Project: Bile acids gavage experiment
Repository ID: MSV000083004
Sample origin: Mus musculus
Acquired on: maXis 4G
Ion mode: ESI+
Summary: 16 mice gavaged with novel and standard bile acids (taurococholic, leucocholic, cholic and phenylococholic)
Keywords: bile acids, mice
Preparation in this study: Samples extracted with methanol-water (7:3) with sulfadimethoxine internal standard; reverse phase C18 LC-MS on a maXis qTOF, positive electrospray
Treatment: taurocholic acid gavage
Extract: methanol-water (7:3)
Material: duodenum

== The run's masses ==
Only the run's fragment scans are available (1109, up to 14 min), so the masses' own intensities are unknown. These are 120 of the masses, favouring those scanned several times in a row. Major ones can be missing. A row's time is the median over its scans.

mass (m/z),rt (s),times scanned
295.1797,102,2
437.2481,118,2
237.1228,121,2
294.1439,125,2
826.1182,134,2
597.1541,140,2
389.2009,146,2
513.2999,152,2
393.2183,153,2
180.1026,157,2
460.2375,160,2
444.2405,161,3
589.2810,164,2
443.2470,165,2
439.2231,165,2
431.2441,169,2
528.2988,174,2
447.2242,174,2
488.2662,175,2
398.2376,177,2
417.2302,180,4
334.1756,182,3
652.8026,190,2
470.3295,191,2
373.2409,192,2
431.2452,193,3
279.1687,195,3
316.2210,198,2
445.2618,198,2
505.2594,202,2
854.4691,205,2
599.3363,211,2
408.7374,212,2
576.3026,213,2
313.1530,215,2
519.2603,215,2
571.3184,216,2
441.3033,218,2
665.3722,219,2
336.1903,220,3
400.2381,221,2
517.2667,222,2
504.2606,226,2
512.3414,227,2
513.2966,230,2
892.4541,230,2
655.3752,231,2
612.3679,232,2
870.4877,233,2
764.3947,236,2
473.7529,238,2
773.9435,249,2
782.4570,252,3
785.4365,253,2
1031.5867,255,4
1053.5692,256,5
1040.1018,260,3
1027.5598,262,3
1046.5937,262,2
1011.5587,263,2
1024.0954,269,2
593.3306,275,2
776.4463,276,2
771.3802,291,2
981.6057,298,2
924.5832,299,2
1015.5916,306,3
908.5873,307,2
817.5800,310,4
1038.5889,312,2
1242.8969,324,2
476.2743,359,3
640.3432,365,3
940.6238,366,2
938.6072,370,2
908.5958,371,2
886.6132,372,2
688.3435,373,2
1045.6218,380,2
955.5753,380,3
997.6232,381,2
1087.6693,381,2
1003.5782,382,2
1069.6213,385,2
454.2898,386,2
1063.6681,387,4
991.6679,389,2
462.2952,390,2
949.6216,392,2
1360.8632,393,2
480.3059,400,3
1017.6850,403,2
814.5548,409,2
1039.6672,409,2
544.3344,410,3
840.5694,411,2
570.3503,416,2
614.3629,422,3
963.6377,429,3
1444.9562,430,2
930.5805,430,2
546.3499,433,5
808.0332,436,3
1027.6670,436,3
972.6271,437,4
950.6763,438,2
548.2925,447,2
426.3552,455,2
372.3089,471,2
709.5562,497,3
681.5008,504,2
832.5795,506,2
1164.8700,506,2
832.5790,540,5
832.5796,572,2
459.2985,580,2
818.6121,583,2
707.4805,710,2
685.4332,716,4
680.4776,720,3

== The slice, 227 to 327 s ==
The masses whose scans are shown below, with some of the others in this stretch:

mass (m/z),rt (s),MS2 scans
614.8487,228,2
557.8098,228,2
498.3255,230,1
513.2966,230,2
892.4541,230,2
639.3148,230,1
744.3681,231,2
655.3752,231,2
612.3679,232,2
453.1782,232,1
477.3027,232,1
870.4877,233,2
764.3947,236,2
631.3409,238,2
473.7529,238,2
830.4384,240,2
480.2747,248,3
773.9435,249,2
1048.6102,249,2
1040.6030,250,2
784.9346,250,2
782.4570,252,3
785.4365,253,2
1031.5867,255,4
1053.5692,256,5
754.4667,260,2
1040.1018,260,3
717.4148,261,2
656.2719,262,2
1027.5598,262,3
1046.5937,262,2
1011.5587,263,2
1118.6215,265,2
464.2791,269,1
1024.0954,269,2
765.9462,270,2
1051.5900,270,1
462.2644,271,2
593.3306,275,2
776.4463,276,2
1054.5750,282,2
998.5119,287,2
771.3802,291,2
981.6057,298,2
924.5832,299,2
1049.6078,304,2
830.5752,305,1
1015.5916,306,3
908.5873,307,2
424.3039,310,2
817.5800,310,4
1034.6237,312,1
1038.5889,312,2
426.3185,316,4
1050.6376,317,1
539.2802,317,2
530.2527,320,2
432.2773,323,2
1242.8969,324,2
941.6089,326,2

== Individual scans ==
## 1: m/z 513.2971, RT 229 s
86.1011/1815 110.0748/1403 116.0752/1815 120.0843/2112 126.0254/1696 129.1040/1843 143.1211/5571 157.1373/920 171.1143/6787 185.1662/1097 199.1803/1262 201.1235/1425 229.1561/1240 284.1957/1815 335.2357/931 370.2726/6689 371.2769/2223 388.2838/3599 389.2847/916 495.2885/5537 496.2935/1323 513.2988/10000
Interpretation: Tentative composition C26H45N2O6S+.

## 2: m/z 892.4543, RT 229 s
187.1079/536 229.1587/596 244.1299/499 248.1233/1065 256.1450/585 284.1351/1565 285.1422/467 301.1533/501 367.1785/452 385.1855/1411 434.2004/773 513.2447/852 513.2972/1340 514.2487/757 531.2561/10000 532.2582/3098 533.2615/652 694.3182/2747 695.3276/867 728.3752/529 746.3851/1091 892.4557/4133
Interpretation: Likely CC(C)C(N)C(=O)NC(C(=O)NC(Cc1ccc(O)cc1)C(=O)N1CCCC1C(=O)NC(Cc1c[nH]c2ccccc12)C(=O)NC(C(=O)NC(CCC(N)=O)C(=O)O)C(C)O)C(C)C or a close isomer (C44H61N9O11, [M+H]+). Likely class: Polypeptides.
Peak assignments: 187.1079 = C8H15N2O3+ | 229.1587 = C16H21O+ | 248.1233 = C9H18N3O5+ | 256.1450 = C15H18N3O+ | 285.1422 = C9H17N8O3+ | 695.3276 = C36H47N4O10+ (loss of C8H15N5O) | 892.4557 = C44H62N9O11+ precursor

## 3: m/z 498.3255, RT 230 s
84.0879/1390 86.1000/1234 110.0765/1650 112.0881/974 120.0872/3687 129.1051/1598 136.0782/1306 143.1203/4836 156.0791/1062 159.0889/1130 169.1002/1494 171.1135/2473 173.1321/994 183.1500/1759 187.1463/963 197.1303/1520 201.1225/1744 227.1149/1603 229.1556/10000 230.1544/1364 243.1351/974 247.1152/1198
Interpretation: Tentative composition C24H44N5O6+.
Peak assignments: 171.1135 = C8H15N2O2+ | 173.1321 = C13H17+ | 183.1500 = C10H19N2O+ | 227.1149 = C9H15N4O3+ | 229.1556 = C11H21N2O3+ | 230.1544 = C15H20NO+ | 243.1351 = C11H19N2O4+

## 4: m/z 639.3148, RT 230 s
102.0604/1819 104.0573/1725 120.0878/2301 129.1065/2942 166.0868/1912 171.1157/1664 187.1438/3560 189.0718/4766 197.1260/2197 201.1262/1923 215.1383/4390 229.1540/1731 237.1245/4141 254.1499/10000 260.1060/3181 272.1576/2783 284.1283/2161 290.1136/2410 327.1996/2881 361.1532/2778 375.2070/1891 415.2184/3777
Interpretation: Ion C29H47N6O8S+, likely [M+H]+ of C29H46N6O8S; structure open. This scan alone may not settle the call.
Peak assignments: 166.0868 = C9H12NO2+ | 187.1438 = C9H19N2O2+ | 201.1262 = C12H15N3+• | 215.1383 = C10H19N2O3+ | 229.1540 = C11H21N2O3+ | 237.1245 = C12H17N2O3+ | 254.1499 = C12H20N3O3+ | 272.1576 = C7H22N5O6+ | 361.1532 = C14H25N4O5S+ | 375.2070 = C16H31N4O4S+

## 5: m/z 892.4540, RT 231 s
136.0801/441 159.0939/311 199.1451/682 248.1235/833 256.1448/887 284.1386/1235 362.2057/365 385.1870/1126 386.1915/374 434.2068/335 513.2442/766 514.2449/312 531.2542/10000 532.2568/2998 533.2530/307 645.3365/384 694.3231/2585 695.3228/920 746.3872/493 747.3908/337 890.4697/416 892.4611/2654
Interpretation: Likely CC(C)C(N)C(=O)NC(C(=O)NC(Cc1ccc(O)cc1)C(=O)N1CCCC1C(=O)NC(Cc1c[nH]c2ccccc12)C(=O)NC(C(=O)NC(CCC(N)=O)C(=O)O)C(C)O)C(C)C or a close isomer (C44H61N9O11, [M+H]+).
Peak assignments: 199.1451 = C10H19N2O2+ | 248.1235 = C9H18N3O5+ | 256.1448 = C15H18N3O+ | 284.1386 = C16H18N3O2+ | 892.4611 = C44H62N9O11+ precursor

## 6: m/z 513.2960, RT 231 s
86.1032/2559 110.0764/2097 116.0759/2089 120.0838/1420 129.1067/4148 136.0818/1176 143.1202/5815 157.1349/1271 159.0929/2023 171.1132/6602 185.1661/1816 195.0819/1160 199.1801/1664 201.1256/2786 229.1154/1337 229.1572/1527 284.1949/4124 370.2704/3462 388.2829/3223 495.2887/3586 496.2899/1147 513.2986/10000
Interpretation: Precursor loses H2O to 495.2887. Fragments with one fitting formula: 171.1132 C8H15N2O2+.

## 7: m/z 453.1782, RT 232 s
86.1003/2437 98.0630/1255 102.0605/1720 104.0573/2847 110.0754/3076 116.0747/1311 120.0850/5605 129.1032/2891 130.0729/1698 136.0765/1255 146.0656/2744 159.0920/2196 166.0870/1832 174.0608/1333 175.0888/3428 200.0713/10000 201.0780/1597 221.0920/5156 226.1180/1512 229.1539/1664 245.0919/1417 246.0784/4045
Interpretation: Ion C20H29N4O6S+, likely [M+H]+ of C20H28N4O6S; structure open.
Structure candidates for C20H28N4O6S [M+H]+, most likely first: CSCCC(NC(C)=O)C(=O)NC(CC(N)=O)C(=O)NC(Cc1ccccc1)C(=O)O (in silico) (0.23) | not listed (0.77)
Peak assignments: 120.0850 = C5H14NS+ | 129.1032 = C6H13N2O+ | 136.0765 = C8H10NO+ | 159.0920 = C10H11N2+ | 166.0870 = C9H12NO2+ | 200.0713 = C12H10NO2+ | 201.0780 = C10H9N4O+ | 221.0920 = C11H13N2O3+ | 226.1180 = C10H16N3O3+ | 229.1539 = C11H21N2O3+

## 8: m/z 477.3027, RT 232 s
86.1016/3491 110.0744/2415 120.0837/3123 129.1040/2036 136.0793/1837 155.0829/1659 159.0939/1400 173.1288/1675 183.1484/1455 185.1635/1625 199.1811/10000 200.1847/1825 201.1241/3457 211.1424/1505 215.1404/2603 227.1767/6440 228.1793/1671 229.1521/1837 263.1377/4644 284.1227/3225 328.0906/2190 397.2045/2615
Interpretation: Tentative composition C23H42N4NaO5+. Another ion of the same compound would help confirm this.
Peak assignments: 173.1288 = C8H17N2O2+ | 183.1484 = C10H19N2O+ | 199.1811 = C11H23N2O+ | 211.1424 = C9H20N2NaO2+ | 215.1404 = C13H20NaO+ | 229.1521 = C9H22N2NaO3+ | 263.1377 = C12H20N2NaO3+ | 284.1227 = C10H19N3NaO5+ (loss of C13H23N)

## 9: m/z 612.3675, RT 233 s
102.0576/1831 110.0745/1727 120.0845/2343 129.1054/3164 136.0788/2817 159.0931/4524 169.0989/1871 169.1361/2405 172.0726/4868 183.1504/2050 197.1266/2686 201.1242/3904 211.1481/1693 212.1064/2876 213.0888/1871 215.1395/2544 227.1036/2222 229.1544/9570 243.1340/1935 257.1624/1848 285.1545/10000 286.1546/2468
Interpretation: Ion C28H50N7O8+, likely [M+H]+ of C28H49N7O8; structure open.
Peak assignments: 172.0726 = C6H10N3O3+ | 197.1266 = C8H15N5O+• | 201.1242 = C9H17N2O3+ | 211.1481 = C16H19+ | 212.1064 = C14H14NO+ | 213.0888 = C10H9N6+ | 215.1395 = C10H19N2O3+ | 229.1544 = C11H21N2O3+ | 243.1340 = C11H19N2O4+ | 286.1546 = C16H20N3O2+

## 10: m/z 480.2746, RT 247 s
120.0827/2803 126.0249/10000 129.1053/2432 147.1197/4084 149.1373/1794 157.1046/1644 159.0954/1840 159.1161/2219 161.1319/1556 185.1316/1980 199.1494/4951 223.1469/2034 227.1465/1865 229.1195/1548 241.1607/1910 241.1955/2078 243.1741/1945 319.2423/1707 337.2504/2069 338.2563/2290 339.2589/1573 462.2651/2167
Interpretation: Ion formula C26H42NO5S+; adduct and structure open.

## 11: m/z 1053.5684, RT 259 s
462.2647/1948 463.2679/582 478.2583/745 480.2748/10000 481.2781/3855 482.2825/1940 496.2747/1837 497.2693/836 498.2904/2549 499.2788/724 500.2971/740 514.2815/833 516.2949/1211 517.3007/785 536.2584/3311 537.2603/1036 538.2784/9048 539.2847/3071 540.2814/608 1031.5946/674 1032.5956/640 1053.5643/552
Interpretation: Tentative composition C52H90N2NaO14S2+.

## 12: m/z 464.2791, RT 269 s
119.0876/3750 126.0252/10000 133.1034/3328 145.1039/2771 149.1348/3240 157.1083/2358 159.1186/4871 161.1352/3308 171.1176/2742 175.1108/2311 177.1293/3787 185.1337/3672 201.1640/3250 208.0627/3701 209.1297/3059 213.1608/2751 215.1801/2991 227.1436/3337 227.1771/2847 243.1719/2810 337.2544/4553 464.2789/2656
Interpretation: Ion formula C26H42NO4S+; adduct and structure open.

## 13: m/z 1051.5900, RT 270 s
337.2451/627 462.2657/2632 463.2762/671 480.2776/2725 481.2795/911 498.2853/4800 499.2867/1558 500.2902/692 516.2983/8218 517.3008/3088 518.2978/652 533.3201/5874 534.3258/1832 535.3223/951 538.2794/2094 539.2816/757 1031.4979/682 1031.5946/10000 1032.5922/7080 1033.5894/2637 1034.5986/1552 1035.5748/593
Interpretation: Precursor loses H2O to 1033.5894, HF to 1031.5946.

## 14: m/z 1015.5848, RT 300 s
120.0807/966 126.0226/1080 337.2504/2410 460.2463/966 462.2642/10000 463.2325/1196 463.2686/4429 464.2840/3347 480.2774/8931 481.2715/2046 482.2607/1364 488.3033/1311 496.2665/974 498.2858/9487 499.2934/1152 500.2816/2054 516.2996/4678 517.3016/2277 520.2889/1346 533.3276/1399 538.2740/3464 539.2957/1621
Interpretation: Fragments with one fitting formula: 120.0807 C8H10N+.

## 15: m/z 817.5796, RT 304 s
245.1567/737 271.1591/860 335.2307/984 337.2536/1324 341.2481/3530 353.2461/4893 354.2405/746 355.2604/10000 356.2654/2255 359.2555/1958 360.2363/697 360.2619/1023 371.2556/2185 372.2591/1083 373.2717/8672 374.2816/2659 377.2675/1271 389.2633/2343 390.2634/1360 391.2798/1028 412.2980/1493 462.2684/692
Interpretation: Ion formula C48H81O10+; adduct and structure open. This scan alone may not settle the call.

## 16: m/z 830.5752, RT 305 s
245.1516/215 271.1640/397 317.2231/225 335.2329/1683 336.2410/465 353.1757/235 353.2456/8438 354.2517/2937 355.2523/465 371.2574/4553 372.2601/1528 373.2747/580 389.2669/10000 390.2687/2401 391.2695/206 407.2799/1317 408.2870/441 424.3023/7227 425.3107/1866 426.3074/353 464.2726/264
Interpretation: Ion formula C48H80NO10+; adduct and structure open. Another ion of the same compound would help confirm this.
Peak assignments: 371.2574 = C24H35O3+ | 373.2747 = C24H37O3+ | 389.2669 = C24H37O4+ | 407.2799 = C24H39O5+ | 424.3023 = C31H38N+ | 425.3107 = C21H45O8+

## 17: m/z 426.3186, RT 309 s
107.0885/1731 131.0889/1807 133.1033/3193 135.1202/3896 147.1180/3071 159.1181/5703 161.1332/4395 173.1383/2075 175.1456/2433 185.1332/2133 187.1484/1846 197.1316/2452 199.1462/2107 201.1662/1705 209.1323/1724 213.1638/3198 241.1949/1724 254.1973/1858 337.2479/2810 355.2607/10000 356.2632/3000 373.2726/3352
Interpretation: Ion formula C24H44NO5+; adduct and structure open. This scan alone may not settle the call.

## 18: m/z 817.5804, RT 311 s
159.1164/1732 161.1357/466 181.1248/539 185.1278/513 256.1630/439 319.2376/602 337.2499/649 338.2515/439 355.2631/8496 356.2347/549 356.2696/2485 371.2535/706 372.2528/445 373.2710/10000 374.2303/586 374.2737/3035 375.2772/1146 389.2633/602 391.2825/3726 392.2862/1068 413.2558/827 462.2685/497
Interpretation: Ion formula C48H81O10+; adduct and structure open. Likely class: Steroids and steroid derivatives.
Peak assignments: 159.1164 = C12H15+ | 355.2631 = C24H35O2+ | 356.2696 = C24H36O2+• | 391.2825 = C24H39O4+ | 413.2558 = C22H37O7+

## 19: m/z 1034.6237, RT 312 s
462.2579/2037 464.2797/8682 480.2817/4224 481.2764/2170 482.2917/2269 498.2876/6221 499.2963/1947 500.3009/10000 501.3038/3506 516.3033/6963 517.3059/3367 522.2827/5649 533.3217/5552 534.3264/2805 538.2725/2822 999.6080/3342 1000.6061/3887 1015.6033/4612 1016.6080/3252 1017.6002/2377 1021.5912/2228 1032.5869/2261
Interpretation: Precursor loses NH3 to 1017.6002.

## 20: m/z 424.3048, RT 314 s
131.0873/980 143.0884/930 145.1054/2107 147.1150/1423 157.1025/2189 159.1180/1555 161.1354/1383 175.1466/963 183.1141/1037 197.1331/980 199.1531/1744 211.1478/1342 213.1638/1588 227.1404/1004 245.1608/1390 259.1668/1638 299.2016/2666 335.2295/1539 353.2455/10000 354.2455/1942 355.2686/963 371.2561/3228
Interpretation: Ion C24H42NO5+, likely [M+NH4]+ of C24H38O5; structure open.

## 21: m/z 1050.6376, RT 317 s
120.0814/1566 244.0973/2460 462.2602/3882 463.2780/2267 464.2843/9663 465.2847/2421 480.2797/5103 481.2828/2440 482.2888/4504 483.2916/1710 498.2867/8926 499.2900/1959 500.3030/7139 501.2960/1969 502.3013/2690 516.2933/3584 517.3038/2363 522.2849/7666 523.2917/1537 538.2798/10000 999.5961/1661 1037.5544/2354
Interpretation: Fragments with one fitting formula: 120.0814 C8H10N+.

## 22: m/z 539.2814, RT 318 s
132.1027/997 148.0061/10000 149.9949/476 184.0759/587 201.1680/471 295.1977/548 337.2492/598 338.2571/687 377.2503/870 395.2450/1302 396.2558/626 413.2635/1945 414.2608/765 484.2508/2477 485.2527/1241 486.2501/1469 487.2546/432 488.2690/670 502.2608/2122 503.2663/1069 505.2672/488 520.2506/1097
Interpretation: Precursor loses 3 H2O to 485.2527. Fragments with one fitting formula: 132.1027 C6H14NO2+.

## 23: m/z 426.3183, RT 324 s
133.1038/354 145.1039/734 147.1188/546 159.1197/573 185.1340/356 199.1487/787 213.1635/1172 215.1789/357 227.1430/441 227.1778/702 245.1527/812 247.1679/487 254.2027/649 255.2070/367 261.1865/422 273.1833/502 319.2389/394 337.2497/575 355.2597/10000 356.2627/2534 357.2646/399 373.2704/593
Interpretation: Ion formula C24H44NO5+; adduct and structure open. This scan alone may not settle the call.

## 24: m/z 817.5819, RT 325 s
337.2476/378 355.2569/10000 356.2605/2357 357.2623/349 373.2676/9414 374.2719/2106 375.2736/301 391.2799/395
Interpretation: Ion formula C48H81O10+; adduct and structure open. This scan alone may not settle the call. Some main peaks are unassigned, so the spectrum may be mixed.

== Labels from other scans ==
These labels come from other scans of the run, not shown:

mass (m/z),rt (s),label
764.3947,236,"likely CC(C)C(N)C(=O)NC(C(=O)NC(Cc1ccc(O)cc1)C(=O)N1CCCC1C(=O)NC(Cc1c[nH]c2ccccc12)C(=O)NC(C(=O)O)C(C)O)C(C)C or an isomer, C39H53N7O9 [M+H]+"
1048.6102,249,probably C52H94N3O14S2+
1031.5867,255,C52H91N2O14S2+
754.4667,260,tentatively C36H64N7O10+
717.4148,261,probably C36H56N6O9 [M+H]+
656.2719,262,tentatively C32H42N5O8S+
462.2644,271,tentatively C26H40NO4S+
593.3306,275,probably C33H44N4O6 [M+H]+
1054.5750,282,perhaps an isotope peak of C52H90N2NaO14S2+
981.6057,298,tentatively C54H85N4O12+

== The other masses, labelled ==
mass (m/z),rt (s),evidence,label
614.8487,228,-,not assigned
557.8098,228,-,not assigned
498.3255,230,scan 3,tentatively C24H44N5O6+
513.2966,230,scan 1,tentatively C26H45N2O6S+
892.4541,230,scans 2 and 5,"likely CC(C)C(N)C(=O)NC(C(=O)NC(Cc1ccc(O)cc1)C(=O)N1CCCC1C(=O)NC(Cc1c[nH]c2ccccc12)C(=O)NC(C(=O)NC(CCC(N)=O)C(=O)O)C(C)O)C(C)C or an isomer, C44H61N9O11 [M+H]+"
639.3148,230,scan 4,probably C29H46N6O8S [M+H]+
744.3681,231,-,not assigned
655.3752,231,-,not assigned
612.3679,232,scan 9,probably C28H49N7O8 [M+H]+
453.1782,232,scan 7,probably C20H28N4O6S [M+H]+
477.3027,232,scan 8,tentatively C23H42N4NaO5+
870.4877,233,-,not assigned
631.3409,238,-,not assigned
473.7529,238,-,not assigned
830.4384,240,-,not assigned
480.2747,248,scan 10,probably C26H42NO5S+
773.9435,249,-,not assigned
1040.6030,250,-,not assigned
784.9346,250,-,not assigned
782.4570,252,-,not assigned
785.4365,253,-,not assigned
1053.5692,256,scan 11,tentatively C52H90N2NaO14S2+
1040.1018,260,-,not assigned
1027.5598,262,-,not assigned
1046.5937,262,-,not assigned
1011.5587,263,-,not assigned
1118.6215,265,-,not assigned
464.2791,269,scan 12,probably C26H42NO4S+
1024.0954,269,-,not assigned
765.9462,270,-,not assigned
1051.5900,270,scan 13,not assigned
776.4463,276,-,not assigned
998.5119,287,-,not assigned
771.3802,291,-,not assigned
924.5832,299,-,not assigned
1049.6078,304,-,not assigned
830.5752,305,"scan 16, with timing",probably [2M+NH4]+ of the molecule that gives 424.3039 (C24H38O5)
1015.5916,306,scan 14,not assigned
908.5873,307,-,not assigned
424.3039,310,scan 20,probably C24H38O5 [M+NH4]+
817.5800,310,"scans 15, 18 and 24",probably C48H81O10+
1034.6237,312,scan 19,not assigned
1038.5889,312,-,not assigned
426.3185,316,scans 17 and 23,probably C24H44NO5+
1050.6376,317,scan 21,not assigned
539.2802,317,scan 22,not assigned
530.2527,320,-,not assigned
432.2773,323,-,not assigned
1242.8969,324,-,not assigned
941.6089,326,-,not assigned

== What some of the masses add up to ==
- At 310 s, 2 masses probably come from one molecule, C24H38O5: 424.3039 [M+NH4]+ and 830.5752 [2M+NH4]+.